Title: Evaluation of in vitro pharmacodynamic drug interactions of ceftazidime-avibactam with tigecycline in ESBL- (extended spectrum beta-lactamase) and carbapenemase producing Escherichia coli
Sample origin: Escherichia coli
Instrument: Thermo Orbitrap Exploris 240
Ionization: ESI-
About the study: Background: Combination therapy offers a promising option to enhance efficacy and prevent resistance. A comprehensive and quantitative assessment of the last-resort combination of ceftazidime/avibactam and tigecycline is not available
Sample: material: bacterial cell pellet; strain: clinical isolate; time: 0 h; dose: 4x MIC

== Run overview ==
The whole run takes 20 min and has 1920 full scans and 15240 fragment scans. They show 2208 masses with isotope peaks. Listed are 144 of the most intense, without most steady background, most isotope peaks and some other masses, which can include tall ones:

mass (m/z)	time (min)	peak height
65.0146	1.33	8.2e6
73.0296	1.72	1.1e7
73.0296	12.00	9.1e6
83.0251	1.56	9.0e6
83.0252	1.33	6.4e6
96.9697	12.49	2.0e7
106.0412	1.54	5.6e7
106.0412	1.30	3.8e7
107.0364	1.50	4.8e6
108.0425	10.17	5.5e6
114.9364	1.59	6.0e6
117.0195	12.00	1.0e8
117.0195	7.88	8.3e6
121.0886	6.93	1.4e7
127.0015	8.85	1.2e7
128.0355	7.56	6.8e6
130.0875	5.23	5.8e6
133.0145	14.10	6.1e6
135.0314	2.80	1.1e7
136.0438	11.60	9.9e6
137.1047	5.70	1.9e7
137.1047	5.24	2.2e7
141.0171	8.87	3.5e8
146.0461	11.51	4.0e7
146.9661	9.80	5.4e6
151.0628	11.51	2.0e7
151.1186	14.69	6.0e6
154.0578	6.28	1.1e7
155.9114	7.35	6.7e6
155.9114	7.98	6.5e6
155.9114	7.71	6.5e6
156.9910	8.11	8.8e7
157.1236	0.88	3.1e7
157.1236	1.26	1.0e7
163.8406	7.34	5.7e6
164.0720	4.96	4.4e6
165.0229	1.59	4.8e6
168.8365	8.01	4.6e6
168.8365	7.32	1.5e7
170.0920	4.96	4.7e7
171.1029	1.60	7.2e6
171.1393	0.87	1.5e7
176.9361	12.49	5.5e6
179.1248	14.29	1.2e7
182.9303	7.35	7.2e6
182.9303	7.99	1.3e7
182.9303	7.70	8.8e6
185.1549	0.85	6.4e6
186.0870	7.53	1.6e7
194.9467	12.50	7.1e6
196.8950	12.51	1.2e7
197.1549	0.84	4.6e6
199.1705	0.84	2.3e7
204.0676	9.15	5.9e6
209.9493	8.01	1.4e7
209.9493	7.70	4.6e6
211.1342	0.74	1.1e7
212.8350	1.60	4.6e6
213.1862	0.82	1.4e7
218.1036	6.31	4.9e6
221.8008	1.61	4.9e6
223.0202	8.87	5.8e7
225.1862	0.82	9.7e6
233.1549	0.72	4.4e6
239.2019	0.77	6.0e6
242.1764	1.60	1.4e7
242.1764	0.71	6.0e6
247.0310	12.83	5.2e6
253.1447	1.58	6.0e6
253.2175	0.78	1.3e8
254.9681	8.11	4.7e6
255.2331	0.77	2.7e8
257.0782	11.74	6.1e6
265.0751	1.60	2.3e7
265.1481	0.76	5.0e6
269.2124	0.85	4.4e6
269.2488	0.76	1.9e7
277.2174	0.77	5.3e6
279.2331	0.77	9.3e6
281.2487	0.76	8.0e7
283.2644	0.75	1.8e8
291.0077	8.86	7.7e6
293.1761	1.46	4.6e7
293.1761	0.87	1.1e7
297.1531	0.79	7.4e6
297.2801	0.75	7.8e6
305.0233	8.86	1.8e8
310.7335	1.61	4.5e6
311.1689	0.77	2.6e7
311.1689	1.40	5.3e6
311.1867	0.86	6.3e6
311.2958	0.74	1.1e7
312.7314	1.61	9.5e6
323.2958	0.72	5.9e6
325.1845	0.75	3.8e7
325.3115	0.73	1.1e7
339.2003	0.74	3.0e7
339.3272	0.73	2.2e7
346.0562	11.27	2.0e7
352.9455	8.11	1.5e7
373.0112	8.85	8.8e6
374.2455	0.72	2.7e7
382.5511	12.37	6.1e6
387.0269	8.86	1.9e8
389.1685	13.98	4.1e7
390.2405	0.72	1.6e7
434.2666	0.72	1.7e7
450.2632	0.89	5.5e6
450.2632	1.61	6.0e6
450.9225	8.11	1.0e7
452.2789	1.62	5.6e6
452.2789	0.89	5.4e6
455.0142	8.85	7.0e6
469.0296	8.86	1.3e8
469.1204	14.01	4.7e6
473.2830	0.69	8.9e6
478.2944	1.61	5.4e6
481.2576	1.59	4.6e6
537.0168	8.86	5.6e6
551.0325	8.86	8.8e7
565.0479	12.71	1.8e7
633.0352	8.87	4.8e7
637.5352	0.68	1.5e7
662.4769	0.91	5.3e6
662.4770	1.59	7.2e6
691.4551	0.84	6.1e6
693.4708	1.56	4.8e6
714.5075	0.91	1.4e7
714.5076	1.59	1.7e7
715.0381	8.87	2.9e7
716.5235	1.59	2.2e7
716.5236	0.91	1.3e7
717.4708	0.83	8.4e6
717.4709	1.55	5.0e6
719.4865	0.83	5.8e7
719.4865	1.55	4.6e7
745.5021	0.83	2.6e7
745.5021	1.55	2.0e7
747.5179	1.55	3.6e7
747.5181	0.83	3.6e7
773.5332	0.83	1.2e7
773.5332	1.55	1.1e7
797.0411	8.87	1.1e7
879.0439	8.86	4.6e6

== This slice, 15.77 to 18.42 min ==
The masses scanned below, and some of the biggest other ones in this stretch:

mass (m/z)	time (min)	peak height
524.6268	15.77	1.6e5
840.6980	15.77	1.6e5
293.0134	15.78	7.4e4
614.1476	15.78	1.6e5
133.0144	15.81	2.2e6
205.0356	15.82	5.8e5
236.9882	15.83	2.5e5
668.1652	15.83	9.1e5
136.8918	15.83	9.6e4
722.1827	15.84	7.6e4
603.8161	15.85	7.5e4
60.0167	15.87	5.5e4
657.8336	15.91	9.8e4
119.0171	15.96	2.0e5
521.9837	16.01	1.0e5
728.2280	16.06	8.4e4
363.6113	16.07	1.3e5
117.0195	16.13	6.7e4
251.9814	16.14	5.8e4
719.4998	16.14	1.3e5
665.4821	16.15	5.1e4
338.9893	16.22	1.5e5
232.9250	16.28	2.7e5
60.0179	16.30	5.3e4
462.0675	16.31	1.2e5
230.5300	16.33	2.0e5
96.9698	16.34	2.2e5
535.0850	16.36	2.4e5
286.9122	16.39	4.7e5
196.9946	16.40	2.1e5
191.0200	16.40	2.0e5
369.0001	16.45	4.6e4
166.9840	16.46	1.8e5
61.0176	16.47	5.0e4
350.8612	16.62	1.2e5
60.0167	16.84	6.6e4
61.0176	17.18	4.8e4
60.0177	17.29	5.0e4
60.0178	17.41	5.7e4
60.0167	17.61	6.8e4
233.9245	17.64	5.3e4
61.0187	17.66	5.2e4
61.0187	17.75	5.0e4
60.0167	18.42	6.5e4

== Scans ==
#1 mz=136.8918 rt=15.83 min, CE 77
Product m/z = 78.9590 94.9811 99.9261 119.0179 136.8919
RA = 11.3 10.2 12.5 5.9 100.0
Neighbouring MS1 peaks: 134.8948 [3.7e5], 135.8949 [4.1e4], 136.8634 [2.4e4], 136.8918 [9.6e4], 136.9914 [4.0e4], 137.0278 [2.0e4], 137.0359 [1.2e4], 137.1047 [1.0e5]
Likely inorganic or metal-containing ion. (p = 0.80) The spectrum may be mixed.

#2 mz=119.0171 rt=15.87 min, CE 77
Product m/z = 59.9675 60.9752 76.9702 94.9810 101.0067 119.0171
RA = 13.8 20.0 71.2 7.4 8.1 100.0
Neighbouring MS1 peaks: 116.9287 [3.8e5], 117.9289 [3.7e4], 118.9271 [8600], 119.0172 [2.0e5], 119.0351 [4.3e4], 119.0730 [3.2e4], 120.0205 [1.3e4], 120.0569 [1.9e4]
Ion formula probably C4H7O2S-. (p = 0.51). Likely class: Sulfonyls.
Peaks:
60.9752 CHOS-
76.9702 CHO2S-
101.0067 C4H5OS-
119.0171 precursor

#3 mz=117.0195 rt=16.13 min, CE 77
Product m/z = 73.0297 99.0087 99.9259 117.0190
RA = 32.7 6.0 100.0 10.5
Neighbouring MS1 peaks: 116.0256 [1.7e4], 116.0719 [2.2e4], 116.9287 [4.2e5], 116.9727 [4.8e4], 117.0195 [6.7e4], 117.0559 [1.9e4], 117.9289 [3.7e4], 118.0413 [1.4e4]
Composition C4H5O4-; not identified further. The spectrum may be mixed.

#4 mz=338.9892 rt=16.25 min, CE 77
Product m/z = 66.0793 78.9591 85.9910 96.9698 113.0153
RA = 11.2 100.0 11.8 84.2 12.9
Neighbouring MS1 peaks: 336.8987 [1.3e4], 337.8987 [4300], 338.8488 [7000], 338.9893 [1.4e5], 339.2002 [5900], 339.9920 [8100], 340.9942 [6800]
[M-H]- of C6H14O12P2; a weak lead is Fosfructose, O=P(O)(O)OCC1OC(O)(COP(=O)(O)O)C(O)C1O or something close to it. (p = 0.52).
Peaks:
78.9591 O3P-
96.9698 H2O4P-
Structure candidates for C6H14O12P2 [M-H]-, most likely first:
Fosfructose, O=P(O)(O)OCC1OC(O)(COP(=O)(O)O)C(O)C1O 0.36
Fructose 2,6-bisphosphate, O=P(O)(O)OCC1OC(CO)(OP(=O)(O)O)C(O)C1O 0.17
Glucose-1,6-diphosphate, O=P(O)(O)OCC1OC(OP(=O)(O)O)C(O)C(O)C1O 0.13
1,6-di-O-phosphono-fructose, O=C(COP(=O)(O)O)C(O)C(O)C(O)COP(=O)(O)O 0.06
Inositol 3,4-bisphosphate, O=P(O)(O)OC1C(O)C(O)C(O)C(O)C1OP(=O)(O)O 0.06
other 0.22

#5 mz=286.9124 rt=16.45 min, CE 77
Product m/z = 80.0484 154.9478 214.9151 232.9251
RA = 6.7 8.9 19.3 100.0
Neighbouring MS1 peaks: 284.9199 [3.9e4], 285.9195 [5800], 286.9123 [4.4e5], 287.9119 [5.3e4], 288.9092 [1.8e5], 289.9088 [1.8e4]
Likely inorganic or metal-containing ion. This scan alone may not settle the call. (p = 0.78)

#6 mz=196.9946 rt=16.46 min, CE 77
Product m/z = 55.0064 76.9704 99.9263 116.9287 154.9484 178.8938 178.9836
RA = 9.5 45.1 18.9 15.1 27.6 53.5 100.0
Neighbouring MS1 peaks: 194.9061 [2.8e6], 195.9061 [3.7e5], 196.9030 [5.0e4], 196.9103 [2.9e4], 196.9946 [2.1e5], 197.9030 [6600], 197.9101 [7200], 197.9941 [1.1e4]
Likely inorganic or metal-containing ion. (p = 0.80)

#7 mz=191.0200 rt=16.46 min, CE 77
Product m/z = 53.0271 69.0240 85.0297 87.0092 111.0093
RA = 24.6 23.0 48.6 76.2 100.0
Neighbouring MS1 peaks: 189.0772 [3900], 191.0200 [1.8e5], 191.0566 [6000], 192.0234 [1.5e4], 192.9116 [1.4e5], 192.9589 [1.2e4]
[M-H]- of C6H8O7; a weak lead is Citric acid, O=C(O)CC(O)(CC(=O)O)C(=O)O or something close to it. (p = 0.65).
Peaks:
85.0297 C4H5O2-
87.0092 C3H3O3-
111.0093 C5H3O3-
Structure candidates for C6H8O7 [M-H]-, most likely first:
Citric acid, O=C(O)CC(O)(CC(=O)O)C(=O)O 0.48
2-(dioxiran-3-ylmethyl)-2-hydroxybutanedioic acid, O=C(O)CC(O)(CC1OO1)C(=O)O 0.11
4,5-dehydro-glucuronic acid, O=C(O)C1=C(O)C(O)C(O)C(O)O1 0.04
other 0.37

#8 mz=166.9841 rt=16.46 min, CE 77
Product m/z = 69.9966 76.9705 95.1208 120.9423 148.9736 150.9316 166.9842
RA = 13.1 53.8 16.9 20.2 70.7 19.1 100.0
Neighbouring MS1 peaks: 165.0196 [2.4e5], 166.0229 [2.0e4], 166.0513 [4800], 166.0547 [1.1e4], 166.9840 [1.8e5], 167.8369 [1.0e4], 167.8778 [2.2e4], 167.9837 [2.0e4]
Likely inorganic or metal-containing ion. (p = 0.80)

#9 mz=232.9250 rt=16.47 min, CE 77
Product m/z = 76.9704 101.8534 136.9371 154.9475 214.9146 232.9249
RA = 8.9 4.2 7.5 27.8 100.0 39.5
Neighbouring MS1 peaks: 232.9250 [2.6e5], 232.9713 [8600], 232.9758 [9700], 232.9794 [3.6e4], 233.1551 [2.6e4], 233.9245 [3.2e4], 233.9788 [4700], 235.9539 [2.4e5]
Likely inorganic or metal-containing ion. (p = 0.80)

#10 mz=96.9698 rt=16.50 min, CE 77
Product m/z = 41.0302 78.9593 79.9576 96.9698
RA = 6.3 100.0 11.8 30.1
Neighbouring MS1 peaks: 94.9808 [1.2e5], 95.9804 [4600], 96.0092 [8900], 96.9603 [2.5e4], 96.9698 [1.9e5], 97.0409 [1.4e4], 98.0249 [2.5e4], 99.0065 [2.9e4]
Ion formula probably CH2ClO3-. (p = 0.58).
Peaks:
78.9593 CClO2-
96.9698 precursor
Structure candidates for CH3ClO3 [M-H]-, most likely first:
chloromethanetriol, OC(O)(O)Cl 0.37
other 0.63

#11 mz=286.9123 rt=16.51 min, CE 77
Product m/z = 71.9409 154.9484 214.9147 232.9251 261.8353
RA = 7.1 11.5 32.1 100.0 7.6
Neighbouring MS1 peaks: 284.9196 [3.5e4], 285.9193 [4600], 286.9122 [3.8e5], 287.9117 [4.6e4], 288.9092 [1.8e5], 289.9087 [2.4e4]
Likely inorganic or metal-containing ion. This scan alone may not settle the call. (p = 0.78)

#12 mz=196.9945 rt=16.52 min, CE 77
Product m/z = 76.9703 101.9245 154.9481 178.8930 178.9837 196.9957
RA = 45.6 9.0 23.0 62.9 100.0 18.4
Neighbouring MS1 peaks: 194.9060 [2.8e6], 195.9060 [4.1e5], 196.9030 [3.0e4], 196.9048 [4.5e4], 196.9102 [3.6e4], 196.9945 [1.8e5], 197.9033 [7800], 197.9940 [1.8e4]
Likely inorganic or metal-containing ion. (p = 0.80)

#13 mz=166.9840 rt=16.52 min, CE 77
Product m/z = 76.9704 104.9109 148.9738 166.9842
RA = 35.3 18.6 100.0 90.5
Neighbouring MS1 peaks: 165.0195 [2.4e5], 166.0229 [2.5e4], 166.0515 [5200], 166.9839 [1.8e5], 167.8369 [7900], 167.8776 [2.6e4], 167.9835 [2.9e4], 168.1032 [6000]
Ion formula probably C4H7O3S2-. This scan alone may not settle the call. (p = 0.86).
Peaks:
76.9704 CHO2S-
148.9738 C4H5O2S2-
166.9842 precursor

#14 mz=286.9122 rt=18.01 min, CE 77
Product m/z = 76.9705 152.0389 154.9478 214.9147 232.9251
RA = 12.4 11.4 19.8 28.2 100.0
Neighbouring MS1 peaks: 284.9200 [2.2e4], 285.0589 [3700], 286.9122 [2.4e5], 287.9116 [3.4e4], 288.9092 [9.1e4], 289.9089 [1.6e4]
Likely inorganic or metal-containing ion. This scan alone may not settle the call. (p = 0.78)

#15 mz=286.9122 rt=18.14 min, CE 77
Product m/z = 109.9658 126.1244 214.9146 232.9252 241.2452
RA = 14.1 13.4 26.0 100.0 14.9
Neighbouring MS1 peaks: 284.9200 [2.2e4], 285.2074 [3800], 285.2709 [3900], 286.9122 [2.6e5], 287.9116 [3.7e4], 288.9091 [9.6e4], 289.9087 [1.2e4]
Likely inorganic or metal-containing ion. (p = 0.65)

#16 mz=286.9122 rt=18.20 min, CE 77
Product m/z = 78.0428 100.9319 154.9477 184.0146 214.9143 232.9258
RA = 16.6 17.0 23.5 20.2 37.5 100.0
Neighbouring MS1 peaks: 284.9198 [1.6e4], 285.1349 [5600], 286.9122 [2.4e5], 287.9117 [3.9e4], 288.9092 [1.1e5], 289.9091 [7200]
Likely inorganic or metal-containing ion. This scan alone may not settle the call. (p = 0.78)

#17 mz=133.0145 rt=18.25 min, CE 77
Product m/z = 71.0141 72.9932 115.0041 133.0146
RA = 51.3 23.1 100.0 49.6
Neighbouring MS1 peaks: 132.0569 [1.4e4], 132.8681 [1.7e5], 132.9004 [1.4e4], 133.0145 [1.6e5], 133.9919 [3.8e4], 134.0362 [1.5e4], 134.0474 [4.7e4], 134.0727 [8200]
Composition C4H5O5-; not identified further. (p = 1.00). Likely class: Hydroxy acids and derivatives.
Peaks:
71.0141 C3H3O2-
72.9932 C2HO3-
115.0041 C4H3O4-
133.0146 precursor

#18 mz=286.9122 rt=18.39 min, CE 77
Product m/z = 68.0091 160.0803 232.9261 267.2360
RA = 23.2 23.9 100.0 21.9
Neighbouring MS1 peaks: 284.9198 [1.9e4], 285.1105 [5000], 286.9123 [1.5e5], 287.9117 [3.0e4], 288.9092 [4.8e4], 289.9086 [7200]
Likely inorganic or metal-containing ion. This scan alone may not settle the call. (p = 0.78)

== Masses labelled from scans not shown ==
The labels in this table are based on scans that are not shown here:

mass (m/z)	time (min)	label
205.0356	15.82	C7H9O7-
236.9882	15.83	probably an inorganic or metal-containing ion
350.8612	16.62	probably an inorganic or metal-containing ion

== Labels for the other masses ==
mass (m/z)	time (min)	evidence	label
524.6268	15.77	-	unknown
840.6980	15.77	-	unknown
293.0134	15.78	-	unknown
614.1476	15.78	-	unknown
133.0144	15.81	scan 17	C4H5O5-
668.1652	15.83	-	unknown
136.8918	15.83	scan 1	probably an inorganic or metal-containing ion
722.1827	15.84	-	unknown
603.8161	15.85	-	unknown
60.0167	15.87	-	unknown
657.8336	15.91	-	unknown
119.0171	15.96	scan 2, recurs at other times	tentatively C4H7O2S- (perhaps background, or a peak's tail)
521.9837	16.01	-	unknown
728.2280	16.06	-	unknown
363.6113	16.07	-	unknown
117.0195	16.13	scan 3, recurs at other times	probably C4H5O4- (the spectrum may be mixed) (perhaps background, or a peak's tail)
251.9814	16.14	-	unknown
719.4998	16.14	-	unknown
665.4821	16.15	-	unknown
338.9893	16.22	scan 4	tentatively Fosfructose or an isomer, C6H14O12P2 [M-H]-
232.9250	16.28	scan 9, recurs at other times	probably an inorganic or metal-containing ion (perhaps background, or a peak's tail)
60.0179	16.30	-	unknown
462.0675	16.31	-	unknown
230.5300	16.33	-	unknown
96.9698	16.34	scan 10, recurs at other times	tentatively CH2ClO3- (perhaps background, or a peak's tail)
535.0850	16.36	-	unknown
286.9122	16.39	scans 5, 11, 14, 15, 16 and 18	probably an inorganic or metal-containing ion
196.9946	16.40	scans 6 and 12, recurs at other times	probably an inorganic or metal-containing ion (perhaps background, or a peak's tail)
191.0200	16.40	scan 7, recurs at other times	tentatively Citric acid or an isomer, C6H8O7 [M-H]- (perhaps background, or a peak's tail)
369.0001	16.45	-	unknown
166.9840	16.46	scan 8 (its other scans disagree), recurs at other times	probably an inorganic or metal-containing ion (perhaps background, or a peak's tail)
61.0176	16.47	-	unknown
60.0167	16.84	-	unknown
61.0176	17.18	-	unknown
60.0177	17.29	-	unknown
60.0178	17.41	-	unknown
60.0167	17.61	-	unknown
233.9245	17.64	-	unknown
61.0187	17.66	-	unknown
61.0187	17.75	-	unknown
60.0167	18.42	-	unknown